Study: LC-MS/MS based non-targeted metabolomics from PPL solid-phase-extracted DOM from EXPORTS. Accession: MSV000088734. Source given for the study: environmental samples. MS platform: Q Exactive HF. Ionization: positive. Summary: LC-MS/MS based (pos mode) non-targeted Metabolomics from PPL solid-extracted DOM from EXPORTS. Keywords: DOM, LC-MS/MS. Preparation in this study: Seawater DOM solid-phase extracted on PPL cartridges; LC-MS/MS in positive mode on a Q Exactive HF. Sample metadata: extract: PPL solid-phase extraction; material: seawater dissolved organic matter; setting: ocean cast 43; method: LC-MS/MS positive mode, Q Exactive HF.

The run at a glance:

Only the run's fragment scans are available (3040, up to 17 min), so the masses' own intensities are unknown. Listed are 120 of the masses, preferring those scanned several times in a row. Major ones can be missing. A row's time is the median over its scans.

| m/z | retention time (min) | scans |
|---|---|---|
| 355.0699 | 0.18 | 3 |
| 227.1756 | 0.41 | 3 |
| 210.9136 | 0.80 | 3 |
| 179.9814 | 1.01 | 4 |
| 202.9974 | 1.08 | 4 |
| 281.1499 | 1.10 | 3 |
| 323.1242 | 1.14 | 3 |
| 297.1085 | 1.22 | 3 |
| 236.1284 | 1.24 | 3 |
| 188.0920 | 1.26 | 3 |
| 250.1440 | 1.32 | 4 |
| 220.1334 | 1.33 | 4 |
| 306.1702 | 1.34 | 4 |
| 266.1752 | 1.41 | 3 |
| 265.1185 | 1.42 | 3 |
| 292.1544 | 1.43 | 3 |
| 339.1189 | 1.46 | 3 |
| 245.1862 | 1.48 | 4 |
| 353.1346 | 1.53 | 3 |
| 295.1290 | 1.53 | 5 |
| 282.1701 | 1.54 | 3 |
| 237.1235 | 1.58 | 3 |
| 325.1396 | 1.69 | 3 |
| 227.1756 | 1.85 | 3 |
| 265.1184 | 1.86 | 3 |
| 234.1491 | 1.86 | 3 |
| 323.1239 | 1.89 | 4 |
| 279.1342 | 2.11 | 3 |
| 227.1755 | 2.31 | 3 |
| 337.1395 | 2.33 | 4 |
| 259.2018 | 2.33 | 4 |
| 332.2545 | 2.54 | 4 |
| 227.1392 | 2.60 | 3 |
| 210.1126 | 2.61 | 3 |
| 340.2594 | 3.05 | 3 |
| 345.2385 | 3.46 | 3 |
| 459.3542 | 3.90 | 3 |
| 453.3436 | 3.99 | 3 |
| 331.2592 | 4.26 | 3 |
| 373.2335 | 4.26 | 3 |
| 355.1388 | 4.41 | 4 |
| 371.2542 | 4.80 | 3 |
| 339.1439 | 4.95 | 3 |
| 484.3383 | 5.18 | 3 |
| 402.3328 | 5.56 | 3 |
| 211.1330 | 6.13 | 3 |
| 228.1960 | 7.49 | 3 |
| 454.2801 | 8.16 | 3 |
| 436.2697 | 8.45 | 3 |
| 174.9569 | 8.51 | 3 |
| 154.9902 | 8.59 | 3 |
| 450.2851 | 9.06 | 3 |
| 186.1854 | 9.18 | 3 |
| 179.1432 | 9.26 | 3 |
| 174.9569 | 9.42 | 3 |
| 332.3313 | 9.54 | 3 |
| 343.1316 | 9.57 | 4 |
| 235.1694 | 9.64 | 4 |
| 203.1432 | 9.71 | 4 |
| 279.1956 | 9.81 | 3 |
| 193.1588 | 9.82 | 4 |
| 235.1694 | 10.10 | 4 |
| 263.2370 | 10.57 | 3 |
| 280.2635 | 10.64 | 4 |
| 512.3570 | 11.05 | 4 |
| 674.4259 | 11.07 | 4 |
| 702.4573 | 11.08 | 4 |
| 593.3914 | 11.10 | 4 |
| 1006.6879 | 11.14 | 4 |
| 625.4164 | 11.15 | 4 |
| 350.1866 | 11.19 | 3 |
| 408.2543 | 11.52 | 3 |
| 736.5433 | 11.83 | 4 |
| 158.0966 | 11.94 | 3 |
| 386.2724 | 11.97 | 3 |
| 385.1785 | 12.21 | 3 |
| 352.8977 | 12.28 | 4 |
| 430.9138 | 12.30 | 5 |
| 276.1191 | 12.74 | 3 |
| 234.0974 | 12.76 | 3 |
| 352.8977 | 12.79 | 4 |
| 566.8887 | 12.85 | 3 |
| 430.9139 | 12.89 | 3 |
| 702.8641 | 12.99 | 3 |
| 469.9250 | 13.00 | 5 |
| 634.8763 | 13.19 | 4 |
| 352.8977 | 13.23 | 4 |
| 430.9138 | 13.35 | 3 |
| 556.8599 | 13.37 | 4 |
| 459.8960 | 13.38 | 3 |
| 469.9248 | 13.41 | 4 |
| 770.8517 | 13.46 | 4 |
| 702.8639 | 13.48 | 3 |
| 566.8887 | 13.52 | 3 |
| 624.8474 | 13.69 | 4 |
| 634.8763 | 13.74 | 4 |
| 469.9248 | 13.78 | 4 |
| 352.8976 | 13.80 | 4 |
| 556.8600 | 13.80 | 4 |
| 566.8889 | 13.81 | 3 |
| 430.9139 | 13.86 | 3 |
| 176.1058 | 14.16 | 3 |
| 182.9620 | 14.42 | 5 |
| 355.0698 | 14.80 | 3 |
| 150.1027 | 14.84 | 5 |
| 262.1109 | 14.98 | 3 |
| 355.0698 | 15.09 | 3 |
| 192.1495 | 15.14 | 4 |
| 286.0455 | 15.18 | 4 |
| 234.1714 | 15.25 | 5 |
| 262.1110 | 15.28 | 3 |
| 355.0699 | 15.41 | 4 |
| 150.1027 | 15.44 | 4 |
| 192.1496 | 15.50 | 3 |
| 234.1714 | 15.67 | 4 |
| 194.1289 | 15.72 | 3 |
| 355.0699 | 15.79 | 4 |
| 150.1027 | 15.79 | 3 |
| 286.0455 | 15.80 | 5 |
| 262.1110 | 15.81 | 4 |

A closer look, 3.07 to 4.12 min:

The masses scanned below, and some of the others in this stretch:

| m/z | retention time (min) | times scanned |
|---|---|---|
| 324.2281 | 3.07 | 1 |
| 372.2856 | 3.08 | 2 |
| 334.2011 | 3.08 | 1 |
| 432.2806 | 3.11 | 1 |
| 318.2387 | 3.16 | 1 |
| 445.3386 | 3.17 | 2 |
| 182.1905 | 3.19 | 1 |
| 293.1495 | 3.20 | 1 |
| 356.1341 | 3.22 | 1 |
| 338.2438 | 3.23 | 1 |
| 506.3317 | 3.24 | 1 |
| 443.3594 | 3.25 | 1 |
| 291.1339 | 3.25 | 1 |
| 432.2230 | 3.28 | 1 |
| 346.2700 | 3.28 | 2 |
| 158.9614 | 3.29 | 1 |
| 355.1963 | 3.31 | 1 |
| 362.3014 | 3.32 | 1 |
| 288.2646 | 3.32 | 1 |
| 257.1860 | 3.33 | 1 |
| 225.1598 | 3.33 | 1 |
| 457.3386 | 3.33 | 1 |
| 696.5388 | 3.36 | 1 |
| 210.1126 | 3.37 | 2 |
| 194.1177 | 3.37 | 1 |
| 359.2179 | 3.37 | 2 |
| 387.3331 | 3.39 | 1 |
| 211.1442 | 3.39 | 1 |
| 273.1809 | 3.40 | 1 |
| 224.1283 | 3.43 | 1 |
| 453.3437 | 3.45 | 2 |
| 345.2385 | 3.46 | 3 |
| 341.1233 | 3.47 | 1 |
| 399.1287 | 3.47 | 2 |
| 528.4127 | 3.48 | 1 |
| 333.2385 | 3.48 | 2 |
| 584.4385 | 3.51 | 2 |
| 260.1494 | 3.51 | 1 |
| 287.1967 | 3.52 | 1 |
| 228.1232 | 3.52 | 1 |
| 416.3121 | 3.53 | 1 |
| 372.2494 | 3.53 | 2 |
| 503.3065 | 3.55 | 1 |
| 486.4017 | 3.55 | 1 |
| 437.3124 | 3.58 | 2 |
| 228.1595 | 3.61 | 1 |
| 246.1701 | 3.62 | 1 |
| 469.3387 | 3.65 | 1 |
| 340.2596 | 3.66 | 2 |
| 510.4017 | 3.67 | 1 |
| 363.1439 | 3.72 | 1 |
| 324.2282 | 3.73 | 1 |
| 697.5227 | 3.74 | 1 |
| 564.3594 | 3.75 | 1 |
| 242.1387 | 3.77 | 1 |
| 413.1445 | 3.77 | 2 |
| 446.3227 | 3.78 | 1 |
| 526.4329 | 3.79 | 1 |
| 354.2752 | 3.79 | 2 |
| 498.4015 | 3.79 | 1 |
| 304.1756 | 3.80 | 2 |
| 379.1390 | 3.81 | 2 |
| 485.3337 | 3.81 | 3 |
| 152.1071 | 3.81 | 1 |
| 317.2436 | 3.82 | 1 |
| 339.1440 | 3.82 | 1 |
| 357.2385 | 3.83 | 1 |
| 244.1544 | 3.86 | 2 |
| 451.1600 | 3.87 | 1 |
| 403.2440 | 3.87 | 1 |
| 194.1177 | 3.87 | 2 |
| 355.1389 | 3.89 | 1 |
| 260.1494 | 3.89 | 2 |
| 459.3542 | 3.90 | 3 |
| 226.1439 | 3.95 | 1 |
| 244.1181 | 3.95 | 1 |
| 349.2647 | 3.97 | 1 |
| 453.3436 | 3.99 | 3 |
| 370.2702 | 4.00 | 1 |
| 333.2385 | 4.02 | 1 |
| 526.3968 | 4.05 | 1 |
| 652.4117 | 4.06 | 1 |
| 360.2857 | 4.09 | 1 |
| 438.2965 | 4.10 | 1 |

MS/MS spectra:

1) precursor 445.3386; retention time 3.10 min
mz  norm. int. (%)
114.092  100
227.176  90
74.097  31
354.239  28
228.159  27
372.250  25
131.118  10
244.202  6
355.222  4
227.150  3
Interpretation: Small ions: 131.118 C6H15N2O+, 114.092 C6H12NO+, 74.097 C4H12N+. No formula scored well. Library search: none.

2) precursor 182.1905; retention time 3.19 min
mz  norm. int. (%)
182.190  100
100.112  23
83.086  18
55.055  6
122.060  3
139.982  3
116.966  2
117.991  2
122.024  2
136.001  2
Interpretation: The ion is C12H24N+. (p = 0.97). Likely class: Organonitrogen compounds. A better scan would help confirm this.
Fragment ions:
- 182.190: C12H24N+ (precursor)
- 100.112: C6H14N+ (loss of C6H10)
- 83.086: C6H11+ (loss of C6H13N)
- 55.055: C4H7+ (loss of C8H17N)

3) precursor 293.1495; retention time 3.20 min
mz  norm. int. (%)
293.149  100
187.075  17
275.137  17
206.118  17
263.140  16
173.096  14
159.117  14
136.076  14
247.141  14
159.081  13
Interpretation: Tentative composition C15H21N2O4+. A better scan would help confirm this. (p = 0.82).
Fragment ions:
- 293.149: C15H21N2O4+ (precursor)
- 263.140: C14H19N2O3+ (loss of CH2O)
- 206.118: C12H16NO2+ (loss of C3H5NO2)
- 173.096: C12H13O+ (loss of C3H8N2O3)
- 159.117: C12H15+ (loss of C3H6N2O4)
- 159.081: C11H11O+ (loss of C4H10N2O3)
- 136.076: C8H10NO+ (loss of C7H11NO3)

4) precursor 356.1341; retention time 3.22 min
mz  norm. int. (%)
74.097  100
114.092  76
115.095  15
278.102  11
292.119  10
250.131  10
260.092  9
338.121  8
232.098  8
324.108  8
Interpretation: Likely formula C16H21NO8 ([M+H]+, ion C16H22NO8+). (p = 0.92).
Fragment ions:
- 292.119: C15H18NO5+ (loss of CH2O2 + H2O)
- 260.092: C14H14NO4+
- 232.098: C13H14NO3+ (loss of C3H8O5)
- 114.092: C6H12NO+
- 74.097: C4H12N+

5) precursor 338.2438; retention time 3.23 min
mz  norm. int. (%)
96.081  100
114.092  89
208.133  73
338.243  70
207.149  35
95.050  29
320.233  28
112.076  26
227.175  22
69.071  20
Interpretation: Small ions: 114.092 C6H12NO+, 112.076 C6H10NO+, 96.081 C6H10N+, 95.050 C6H7O+, 69.071 C5H9+. No formula scored well. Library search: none.

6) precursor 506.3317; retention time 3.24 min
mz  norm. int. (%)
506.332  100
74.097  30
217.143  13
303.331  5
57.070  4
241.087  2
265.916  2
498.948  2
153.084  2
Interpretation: Likely formula C24H45N5O5 ([M+Na]+, ion C24H45N5NaO5+). This ion alone may not settle the call. (p = 0.87).
Fragment ions:
- 506.332: C24H45N5NaO5+ (precursor)
- 241.087: C15H13O3+
- 217.143: C10H18N4Na+
- 74.097: C4H12N+
- 57.070: C4H9+

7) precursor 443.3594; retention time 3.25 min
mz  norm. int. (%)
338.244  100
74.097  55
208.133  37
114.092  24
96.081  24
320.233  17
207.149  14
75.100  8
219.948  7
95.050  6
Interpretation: Small ions: 114.092 C6H12NO+, 96.081 C6H10N+, 95.050 C6H7O+, 74.097 C4H12N+. No formula scored well. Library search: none.

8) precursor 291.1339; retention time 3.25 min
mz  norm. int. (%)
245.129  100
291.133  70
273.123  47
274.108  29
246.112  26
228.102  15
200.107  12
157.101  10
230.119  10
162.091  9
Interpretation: Losses from the precursor: NH3 to 274.108, H2O to 273.123, CH3NO to 246.112, CH2O2 to 245.129. Tentative formulas, best first: C15H19N2O4+ 0.95. Top candidate: [M+H]+ of C15H18N2O4. Assuming C15H19N2O4+: assigned product ions: 274.108 C15H16NO4+, 273.123 C15H17N2O3+, 245.129 C14H17N2O2+, 230.119 C14H16NO2+, 228.102 C14H14NO2+, 200.107 C13H14NO+, 157.101 C12H13+. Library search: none.

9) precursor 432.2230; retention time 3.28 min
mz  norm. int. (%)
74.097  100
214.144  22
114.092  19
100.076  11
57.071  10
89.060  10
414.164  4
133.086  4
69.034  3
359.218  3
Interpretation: Small ions: 114.092 C6H12NO+, 100.076 C5H10NO+, 89.060 C4H9O2+, 74.097 C4H12N+. No formula scored well. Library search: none.

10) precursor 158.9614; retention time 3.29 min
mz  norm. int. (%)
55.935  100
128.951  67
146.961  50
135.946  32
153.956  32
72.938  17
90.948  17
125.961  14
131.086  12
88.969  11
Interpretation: Reads as salt cluster ion. (p = 0.80)

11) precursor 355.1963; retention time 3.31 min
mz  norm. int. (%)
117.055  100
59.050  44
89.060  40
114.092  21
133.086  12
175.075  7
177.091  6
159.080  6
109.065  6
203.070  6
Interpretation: [M+H]+ of C15H30O9; a weak lead is COC(=O)COCCOCCOCCOCCOCCOCCO or something close to it. (p = 0.50).
Fragment ions:
- 177.091: C11H13O2+
- 175.075: C11H11O2+
- 159.080: C11H11O+
- 133.086: C6H13O3+
- 117.055: C5H9O3+
- 109.065: C7H9O+
- 89.060: C4H9O2+
- 59.050: C3H7O+
Ranked candidates for C15H30O9 [M+H]+:
- COC(=O)COCCOCCOCCOCCOCCOCCO, p=0.41
- O=C(O)CCOCCOCCOCCOCCOCCOCCO, p=0.06
- something else, p=0.53

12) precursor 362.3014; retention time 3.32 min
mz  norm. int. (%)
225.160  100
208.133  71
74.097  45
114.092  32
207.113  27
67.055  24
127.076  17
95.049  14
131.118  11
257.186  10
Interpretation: Small ions: 127.076 C7H11O2+, 114.092 C6H12NO+, 95.049 C6H7O+, 74.097 C4H12N+, 67.055 C5H7+. No formula scored well. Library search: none.

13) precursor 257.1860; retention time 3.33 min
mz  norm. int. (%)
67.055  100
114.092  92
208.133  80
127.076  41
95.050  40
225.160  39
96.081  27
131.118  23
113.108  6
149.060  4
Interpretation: Likely formula C13H24N2O3 ([M+H]+, ion C13H25N2O3+). (p = 0.88).
Fragment ions:
- 225.160: C12H21N2O2+ (loss of CH4O)
- 208.133: C12H18NO2+
- 131.118: C6H15N2O+ (loss of C7H10O2)
- 127.076: C7H11O2+ (loss of C6H14N2O)
- 114.092: C6H12NO+ (loss of C7H13NO2)
- 113.108: C6H13N2+ (loss of C7H12O3)
- 96.081: C6H10N+ (loss of C7H15NO3)
- 95.050: C6H7O+ (loss of C7H18N2O2)
- 67.055: C5H7+ (loss of C8H18N2O3)

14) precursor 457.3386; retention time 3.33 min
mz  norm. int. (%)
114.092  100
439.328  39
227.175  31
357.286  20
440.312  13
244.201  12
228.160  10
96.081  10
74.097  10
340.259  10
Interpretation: Likely formula C23H44N4O5 ([M+H]+, ion C23H45N4O5+). (p = 0.85).
Fragment ions:
- 440.312: C23H42N3O5+ (loss of NH3)
- 228.160: C12H22NO3+
- 227.175: C12H23N2O2+
- 114.092: C6H12NO+
- 96.081: C6H10N+
- 74.097: C4H12N+

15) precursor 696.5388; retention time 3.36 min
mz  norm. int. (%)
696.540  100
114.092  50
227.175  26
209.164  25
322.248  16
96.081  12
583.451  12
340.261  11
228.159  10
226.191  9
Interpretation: Likely formula C36H69N7O6 ([M+H]+, ion C36H70N7O6+). (p = 0.89).
Fragment ions:
- 696.540: C36H70N7O6+ (precursor)
- 340.261: C18H34N3O3+
- 322.248: C16H30N6O+•
- 226.191: C12H24N3O+
- 209.164: C10H19N5+•
- 114.092: C6H12NO+
- 96.081: C6H10N+
Ranked candidates:
- NCCCCCC(=O)NCCCCCC(=O)NCCCCCC(=O)NCCCCCC(=O)NCCCCCC(=O)NCCCCCC(N)=O as [M+H]+ (in silico), p=0.19
- O=C1CCCCCNC(=O)CCCCCNC(=O)CCCCCNC(=O)CCCCCNC(=O)CCCCCNC(=O)CCCCCN1 as [M+NH4]+, p=0.03
- something else, p=0.78

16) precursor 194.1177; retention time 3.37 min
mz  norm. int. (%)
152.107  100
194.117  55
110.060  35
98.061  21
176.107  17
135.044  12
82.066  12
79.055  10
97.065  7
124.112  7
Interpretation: The ion is C11H16NO2+. (p = 1.00).
Fragment ions:
- 194.117: C11H16NO2+ (precursor)
- 176.107: C11H14NO+ (loss of H2O)
- 152.107: C9H14NO+ (loss of C2H2O)
- 135.044: C8H7O2+ (loss of C3H9N)
- 124.112: C8H14N+ (loss of C3H2O2)
- 110.060: C6H8NO+ (loss of C5H8O)
- 98.061: C5H8NO+ (loss of C6H8O)
- 97.065: C6H9O+ (loss of C5H7NO)
- 82.066: C5H8N+ (loss of C6H8O2)
- 79.055: C6H7+ (loss of C5H9NO2)

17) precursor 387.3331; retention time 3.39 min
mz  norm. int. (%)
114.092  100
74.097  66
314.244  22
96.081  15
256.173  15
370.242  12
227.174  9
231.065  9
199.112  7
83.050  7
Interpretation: Small ions: 114.092 C6H12NO+, 96.081 C6H10N+, 83.050 C5H7O+, 74.097 C4H12N+. Tentative formulas, best first: C20H43N4O3+ 0.27. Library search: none.

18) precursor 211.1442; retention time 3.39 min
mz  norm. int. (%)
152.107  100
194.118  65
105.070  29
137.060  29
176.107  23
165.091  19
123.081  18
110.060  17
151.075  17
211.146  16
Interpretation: The ion is C11H19N2O2+. (p = 0.98).
Fragment ions:
- 211.146: C11H19N2O2+ (precursor)
- 194.118: C11H16NO2+ (loss of NH3)
- 176.107: C11H14NO+ (loss of H2O + NH3)
- 152.107: C9H14NO+ (loss of C2H5NO)
- 137.060: C8H9O2+ (loss of C3H10N2)
- 123.081: C8H11O+ (loss of C3H8N2O)
- 110.060: C6H8NO+ (loss of C5H11NO)
- 105.070: C8H9+ (loss of C3H10N2O2)

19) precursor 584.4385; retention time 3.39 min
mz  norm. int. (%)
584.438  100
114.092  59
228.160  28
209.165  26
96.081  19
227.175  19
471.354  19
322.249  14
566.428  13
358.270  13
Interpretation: Likely NCCCCCC(=O)NCCCCCC(=O)NCCCCCC(=O)NCCCCCC(=O)NCCCCCC(=O)O (C30H57N5O6, [M+H]+). (p = 0.80). Likely class: Fatty Acyls.
Fragment ions:
- 584.438: C30H58N5O6+ (precursor)
- 228.160: C12H22NO3+ from *CCCCCC(=O)NCCCCCC(=O)O
- 227.175: C12H23N2O2+ from *C(=O)CCCCCNC(=O)CCCCCN
- 209.165: C12H21N2O+
- 114.092: C6H12NO+ from *C(=O)CCCCCN
- 96.081: C6H10N+
Ranked candidates for C30H57N5O6 [M+H]+:
- NCCCCCC(=O)NCCCCCC(=O)NCCCCCC(=O)NCCCCCC(=O)NCCCCCC(=O)O, p=0.80
- something else, p=0.20

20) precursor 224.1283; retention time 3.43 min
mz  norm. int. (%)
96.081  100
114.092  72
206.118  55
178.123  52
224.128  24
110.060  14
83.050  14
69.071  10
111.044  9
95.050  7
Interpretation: The ion is C12H18NO3+. (p = 1.00).
Fragment ions:
- 224.128: C12H18NO3+ (precursor)
- 206.118: C12H16NO2+ (loss of H2O)
- 178.123: C11H16NO+ (loss of CH2O2)
- 114.092: C6H12NO+ (loss of C6H6O2)
- 111.044: C6H7O2+ (loss of C6H11NO)
- 110.060: C6H8NO+ (loss of C6H10O2)
- 96.081: C6H10N+ (loss of C6H8O3)
- 95.050: C6H7O+ (loss of C6H11NO2)
- 83.050: C5H7O+ (loss of C7H11NO2)
- 69.071: C5H9+ (loss of C7H9NO3)

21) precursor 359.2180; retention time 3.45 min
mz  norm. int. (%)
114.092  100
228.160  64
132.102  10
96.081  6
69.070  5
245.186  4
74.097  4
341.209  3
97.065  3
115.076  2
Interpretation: Likely formula C17H30N2O6 ([M+H]+, ion C17H31N2O6+). (p = 0.99).
Fragment ions:
- 245.186: C12H25N2O3+ (loss of C5H6O3)
- 228.160: C12H22NO3+ (loss of C5H9NO3)
- 132.102: C6H14NO2+
- 114.092: C6H12NO+
- 96.081: C6H10N+
- 69.070: C5H9+
Ranked candidates for C17H30N2O6 [M+H]+:
- O=C(O)CCCCCNC(=O)CCCCCNC(=O)CCCC(=O)O (in silico), p=0.19
- something else, p=0.81

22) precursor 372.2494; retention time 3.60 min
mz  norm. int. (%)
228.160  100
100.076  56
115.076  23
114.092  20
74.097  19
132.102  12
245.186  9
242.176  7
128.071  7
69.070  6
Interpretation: The ion is C18H34N3O5+. (p = 0.98).
Fragment ions:
- 245.186: C12H25N2O3+ (loss of C6H9NO2)
- 242.176: C13H24NO3+ (loss of C5H10N2O2)
- 228.160: C12H22NO3+ (loss of C6H12N2O2)
- 132.102: C6H14NO2+
- 128.071: C6H10NO2+
- 115.076: C6H11O2+
- 114.092: C6H12NO+
- 100.076: C5H10NO+
- 74.097: C4H12N+
- 69.070: C5H9+

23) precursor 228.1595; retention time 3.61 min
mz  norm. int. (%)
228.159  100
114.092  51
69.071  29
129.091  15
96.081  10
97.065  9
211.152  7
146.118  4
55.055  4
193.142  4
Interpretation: The ion is C12H22NO3+. (p = 1.00).
Fragment ions:
- 228.159: C12H22NO3+ (precursor)
- 146.118: C7H16NO2+ (loss of C5H6O)
- 129.091: C7H13O2+ (loss of C5H9NO)
- 114.092: C6H12NO+ (loss of C6H10O2)
- 97.065: C6H9O+ (loss of C6H13NO2)
- 96.081: C6H10N+ (loss of C6H12O3)
- 69.071: C5H9+ (loss of C7H13NO3)
- 55.055: C4H7+ (loss of C8H15NO3)

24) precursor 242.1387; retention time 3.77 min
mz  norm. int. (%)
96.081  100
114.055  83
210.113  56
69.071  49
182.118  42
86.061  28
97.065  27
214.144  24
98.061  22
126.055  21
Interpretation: The ion is C12H20NO4+. (p = 1.00). Likely class: Fatty Acyls.
Fragment ions:
- 214.144: C11H20NO3+ (loss of CO)
- 210.113: C11H16NO3+ (loss of CH4O)
- 182.118: C10H16NO2+ (loss of C2H4O2)
- 126.055: C6H8NO2+ (loss of C6H12O2)
- 114.055: C5H8NO2+ (loss of C7H12O2)
- 98.061: C5H8NO+ (loss of C7H12O3)
- 97.065: C6H9O+ (loss of C6H11NO3)
- 96.081: C6H10N+ (loss of C6H10O4)
- 86.061: C4H8NO+ (loss of C8H12O3)
- 69.071: C5H9+ (loss of C7H11NO4)

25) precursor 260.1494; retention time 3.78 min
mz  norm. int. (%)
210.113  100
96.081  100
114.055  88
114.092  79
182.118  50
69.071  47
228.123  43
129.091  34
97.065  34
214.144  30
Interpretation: Likely formula C12H21NO5 ([M+H]+, ion C12H22NO5+). (p = 1.00). Likely class: Fatty Acyls.
Fragment ions:
- 228.123: C11H18NO4+ (loss of CH4O)
- 214.144: C11H20NO3+ (loss of CH2O2)
- 210.113: C11H16NO3+
- 182.118: C10H16NO2+ (loss of C2H6O3)
- 129.091: C7H13O2+ (loss of C5H9NO3)
- 114.092: C6H12NO+ (loss of C6H10O4)
- 114.055: C5H8NO2+ (loss of C7H14O3)
- 97.065: C6H9O+ (loss of C6H13NO4)
- 96.081: C6H10N+ (loss of C6H12O5)
- 69.071: C5H9+ (loss of C7H13NO5)
Ranked candidates for C12H21NO5 [M+H]+:
- COC(=O)CCCCCNC(=O)CCCC(=O)O (in silico), p=0.15
- 6-(5-carboxypentylamino)-6-oxohexanoic acid, O=C(O)CCCCCNC(=O)CCCCC(=O)O, p=0.05
- something else, p=0.80

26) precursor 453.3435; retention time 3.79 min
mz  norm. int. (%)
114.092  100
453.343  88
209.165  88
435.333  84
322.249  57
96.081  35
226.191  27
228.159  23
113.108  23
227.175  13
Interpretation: The ion is C24H45N4O4+. (p = 0.99). Likely class: Lactams.
Fragment ions:
- 453.343: C24H45N4O4+ (precursor)
- 228.159: C12H22NO3+
- 227.175: C12H23N2O2+
- 226.191: C12H24N3O+
- 209.165: C12H21N2O+
- 114.092: C6H12NO+
- 113.108: C6H13N2+
- 96.081: C6H10N+

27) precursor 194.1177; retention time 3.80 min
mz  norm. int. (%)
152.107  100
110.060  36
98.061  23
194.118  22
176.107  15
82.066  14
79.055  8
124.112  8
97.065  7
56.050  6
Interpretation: The ion is C11H16NO2+. (p = 1.00).
Fragment ions:
- 194.118: C11H16NO2+ (precursor)
- 176.107: C11H14NO+ (loss of H2O)
- 152.107: C9H14NO+ (loss of C2H2O)
- 124.112: C8H14N+ (loss of C3H2O2)
- 110.060: C6H8NO+ (loss of C5H8O)
- 98.061: C5H8NO+ (loss of C6H8O)
- 97.065: C6H9O+ (loss of C5H7NO)
- 82.066: C5H8N+ (loss of C6H8O2)
- 79.055: C6H7+ (loss of C5H9NO2)
- 56.050: C3H6N+ (loss of C8H10O2)

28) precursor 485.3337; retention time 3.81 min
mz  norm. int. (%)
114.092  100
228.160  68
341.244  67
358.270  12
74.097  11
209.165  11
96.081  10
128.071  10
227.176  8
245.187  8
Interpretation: Likely formula C24H44N4O6 ([M+H]+, ion C24H45N4O6+). (p = 0.93). Likely class: Fatty Acyls.
Fragment ions:
- 245.187: C12H25N2O3+
- 228.160: C12H22NO3+
- 227.176: C12H23N2O2+
- 209.165: C12H21N2O+
- 128.071: C6H10NO2+
- 114.092: C6H12NO+
- 96.081: C6H10N+
- 74.097: C4H12N+
Ranked candidates for C24H44N4O6 [M+H]+:
- NC(=O)CCCCC(=O)NCCCCCC(=O)NCCCCCC(=O)NCCCCCC(=O)O (in silico), p=0.10
- something else, p=0.90

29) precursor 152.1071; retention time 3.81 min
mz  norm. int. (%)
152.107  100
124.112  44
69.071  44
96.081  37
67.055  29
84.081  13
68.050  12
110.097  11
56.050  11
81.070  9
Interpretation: The ion is C9H14NO+. (p = 1.00).
Fragment ions:
- 152.107: C9H14NO+ (precursor)
- 124.112: C8H14N+ (loss of CO)
- 110.097: C7H12N+ (loss of C2H2O)
- 96.081: C6H10N+ (loss of C3H4O)
- 84.081: C5H10N+ (loss of C4H4O)
- 81.070: C6H9+ (loss of C3H5NO)
- 69.071: C5H9+ (loss of C4H5NO)
- 68.050: C4H6N+ (loss of C5H8O)
- 67.055: C5H7+ (loss of C4H7NO)
- 56.050: C3H6N+ (loss of C6H8O)

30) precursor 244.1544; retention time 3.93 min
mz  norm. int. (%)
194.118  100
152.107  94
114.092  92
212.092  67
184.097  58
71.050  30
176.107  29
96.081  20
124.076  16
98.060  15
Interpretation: The ion is C12H22NO4+. (p = 1.00).
Fragment ions:
- 194.118: C11H16NO2+
- 184.097: C9H14NO3+ (loss of C3H8O)
- 176.107: C11H14NO+
- 152.107: C9H14NO+ (loss of C3H8O3)
- 124.076: C7H10NO+ (loss of C5H12O3)
- 114.092: C6H12NO+ (loss of C6H10O3)
- 98.060: C5H8NO+ (loss of C7H14O3)
- 96.081: C6H10N+ (loss of C6H12O4)
- 71.050: C4H7O+ (loss of C8H15NO3)

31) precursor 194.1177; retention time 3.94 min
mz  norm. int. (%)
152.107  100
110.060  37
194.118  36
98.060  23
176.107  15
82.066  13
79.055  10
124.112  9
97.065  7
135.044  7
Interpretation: The ion is C11H16NO2+. (p = 1.00).
Fragment ions:
- 194.118: C11H16NO2+ (precursor)
- 176.107: C11H14NO+ (loss of H2O)
- 152.107: C9H14NO+ (loss of C2H2O)
- 135.044: C8H7O2+ (loss of C3H9N)
- 124.112: C8H14N+ (loss of C3H2O2)
- 110.060: C6H8NO+ (loss of C5H8O)
- 98.060: C5H8NO+ (loss of C6H8O)
- 97.065: C6H9O+ (loss of C5H7NO)
- 82.066: C5H8N+ (loss of C6H8O2)
- 79.055: C6H7+ (loss of C5H9NO2)

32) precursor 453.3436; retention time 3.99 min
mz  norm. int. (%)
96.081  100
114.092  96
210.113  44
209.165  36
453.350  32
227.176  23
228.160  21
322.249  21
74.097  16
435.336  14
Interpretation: The ion is C24H45N4O4+. (p = 0.99). Likely class: Lactams.
Fragment ions:
- 453.350: C24H45N4O4+ (precursor)
- 322.249: C18H32N3O2+ (loss of C6H13NO2)
- 228.160: C12H22NO3+
- 227.176: C12H23N2O2+
- 210.113: C11H16NO3+
- 209.165: C12H21N2O+
- 114.092: C6H12NO+
- 96.081: C6H10N+
- 74.097: C4H12N+

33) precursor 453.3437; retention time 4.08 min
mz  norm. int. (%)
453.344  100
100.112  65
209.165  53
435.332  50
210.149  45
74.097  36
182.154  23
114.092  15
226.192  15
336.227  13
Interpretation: The ion is C24H45N4O4+. (p = 0.94). Likely class: Lactams.
Fragment ions:
- 453.344: C24H45N4O4+ (precursor)
- 226.192: C12H24N3O+
- 210.149: C12H20NO2+
- 209.165: C12H21N2O+
- 182.154: C11H20NO+
- 114.092: C6H12NO+
- 100.112: C6H14N+
- 74.097: C4H12N+

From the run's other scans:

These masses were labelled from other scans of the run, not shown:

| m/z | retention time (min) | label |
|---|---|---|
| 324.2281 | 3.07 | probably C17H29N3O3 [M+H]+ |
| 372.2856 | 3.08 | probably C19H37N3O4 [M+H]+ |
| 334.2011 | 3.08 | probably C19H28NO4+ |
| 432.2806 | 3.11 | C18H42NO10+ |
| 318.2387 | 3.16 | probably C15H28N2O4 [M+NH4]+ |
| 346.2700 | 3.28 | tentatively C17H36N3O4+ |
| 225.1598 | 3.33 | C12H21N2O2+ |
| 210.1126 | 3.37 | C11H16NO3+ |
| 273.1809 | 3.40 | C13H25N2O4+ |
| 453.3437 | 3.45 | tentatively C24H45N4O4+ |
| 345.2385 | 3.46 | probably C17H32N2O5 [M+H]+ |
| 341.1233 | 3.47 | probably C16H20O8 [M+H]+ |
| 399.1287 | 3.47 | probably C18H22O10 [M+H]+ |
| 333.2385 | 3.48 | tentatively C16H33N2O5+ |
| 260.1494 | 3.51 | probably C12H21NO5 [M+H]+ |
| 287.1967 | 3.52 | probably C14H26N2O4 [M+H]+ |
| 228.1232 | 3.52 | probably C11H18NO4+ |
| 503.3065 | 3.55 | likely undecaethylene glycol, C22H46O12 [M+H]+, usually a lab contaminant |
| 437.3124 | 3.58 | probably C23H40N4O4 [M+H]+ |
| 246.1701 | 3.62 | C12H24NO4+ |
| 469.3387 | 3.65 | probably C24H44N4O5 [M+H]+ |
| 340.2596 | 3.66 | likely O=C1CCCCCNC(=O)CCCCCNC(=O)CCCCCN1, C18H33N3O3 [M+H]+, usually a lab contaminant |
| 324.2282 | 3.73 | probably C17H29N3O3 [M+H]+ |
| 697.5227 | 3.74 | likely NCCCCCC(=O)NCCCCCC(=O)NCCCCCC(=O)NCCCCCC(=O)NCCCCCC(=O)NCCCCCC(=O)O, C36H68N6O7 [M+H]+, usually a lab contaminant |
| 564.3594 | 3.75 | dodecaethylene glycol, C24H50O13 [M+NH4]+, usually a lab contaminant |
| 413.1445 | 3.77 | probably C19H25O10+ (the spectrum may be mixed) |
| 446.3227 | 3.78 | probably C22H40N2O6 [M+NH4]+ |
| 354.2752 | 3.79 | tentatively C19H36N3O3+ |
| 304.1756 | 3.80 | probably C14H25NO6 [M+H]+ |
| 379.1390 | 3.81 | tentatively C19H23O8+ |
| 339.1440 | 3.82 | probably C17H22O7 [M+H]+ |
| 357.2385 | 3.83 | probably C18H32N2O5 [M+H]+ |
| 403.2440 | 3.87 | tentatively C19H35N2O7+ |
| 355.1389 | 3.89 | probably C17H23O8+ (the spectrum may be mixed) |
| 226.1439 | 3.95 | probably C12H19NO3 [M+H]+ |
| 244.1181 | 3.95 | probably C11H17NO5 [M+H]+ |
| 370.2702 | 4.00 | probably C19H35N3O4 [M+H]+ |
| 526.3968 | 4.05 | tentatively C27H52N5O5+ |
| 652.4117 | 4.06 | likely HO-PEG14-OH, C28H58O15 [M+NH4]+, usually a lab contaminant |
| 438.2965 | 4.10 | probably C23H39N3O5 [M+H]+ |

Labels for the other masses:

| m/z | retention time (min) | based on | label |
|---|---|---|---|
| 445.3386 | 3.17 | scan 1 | unknown |
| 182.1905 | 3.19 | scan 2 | probably C12H24N+ |
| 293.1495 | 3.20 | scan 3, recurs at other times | tentatively C15H21N2O4+ (perhaps background, or a peak's tail) |
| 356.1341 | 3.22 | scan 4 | probably C16H21NO8 [M+H]+ |
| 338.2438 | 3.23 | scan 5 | unknown |
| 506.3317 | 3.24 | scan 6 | probably C24H45N5O5 [M+Na]+ |
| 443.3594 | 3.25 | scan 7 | unknown |
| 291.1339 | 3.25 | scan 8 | unknown |
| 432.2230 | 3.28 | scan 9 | unknown |
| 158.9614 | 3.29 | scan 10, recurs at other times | probably a salt cluster ion (perhaps background, or a peak's tail) |
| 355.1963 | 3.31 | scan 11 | tentatively COC(=O)COCCOCCOCCOCCOCCOCCO or an isomer, C15H30O9 [M+H]+, usually a lab contaminant |
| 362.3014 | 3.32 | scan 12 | unknown |
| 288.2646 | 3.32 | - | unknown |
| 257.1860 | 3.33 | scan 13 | probably C13H24N2O3 [M+H]+ |
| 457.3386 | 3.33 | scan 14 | probably C23H44N4O5 [M+H]+ |
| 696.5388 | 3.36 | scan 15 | probably C36H69N7O6 [M+H]+ |
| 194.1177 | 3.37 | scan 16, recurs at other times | C11H16NO2+ (perhaps background, or a peak's tail) |
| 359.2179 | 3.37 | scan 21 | probably C17H30N2O6 [M+H]+ |
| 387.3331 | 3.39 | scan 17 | unknown |
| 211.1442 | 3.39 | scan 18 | C11H19N2O2+ |
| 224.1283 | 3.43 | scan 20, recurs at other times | C12H18NO3+ (perhaps background, or a peak's tail) |
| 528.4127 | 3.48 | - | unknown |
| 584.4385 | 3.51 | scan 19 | likely NCCCCCC(=O)NCCCCCC(=O)NCCCCCC(=O)NCCCCCC(=O)NCCCCCC(=O)O, C30H57N5O6 [M+H]+, usually a lab contaminant |
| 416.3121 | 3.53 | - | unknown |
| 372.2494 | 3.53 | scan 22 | C18H34N3O5+ |
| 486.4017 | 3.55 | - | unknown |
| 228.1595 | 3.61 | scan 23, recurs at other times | C12H22NO3+ (perhaps background, or a peak's tail) |
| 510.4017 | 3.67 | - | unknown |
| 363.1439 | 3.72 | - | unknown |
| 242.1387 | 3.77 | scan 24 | C12H20NO4+ |
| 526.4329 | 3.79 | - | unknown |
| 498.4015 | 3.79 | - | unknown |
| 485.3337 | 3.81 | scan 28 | probably C24H44N4O6 [M+H]+ |
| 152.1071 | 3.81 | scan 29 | C9H14NO+ |
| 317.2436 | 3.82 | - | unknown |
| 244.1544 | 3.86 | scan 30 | C12H22NO4+ |
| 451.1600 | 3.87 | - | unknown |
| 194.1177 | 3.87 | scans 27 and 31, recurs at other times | C11H16NO2+ (perhaps background, or a peak's tail) |
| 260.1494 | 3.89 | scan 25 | probably C12H21NO5 [M+H]+ |
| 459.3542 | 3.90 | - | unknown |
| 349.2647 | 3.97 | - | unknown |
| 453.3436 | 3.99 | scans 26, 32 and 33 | C24H45N4O4+ |
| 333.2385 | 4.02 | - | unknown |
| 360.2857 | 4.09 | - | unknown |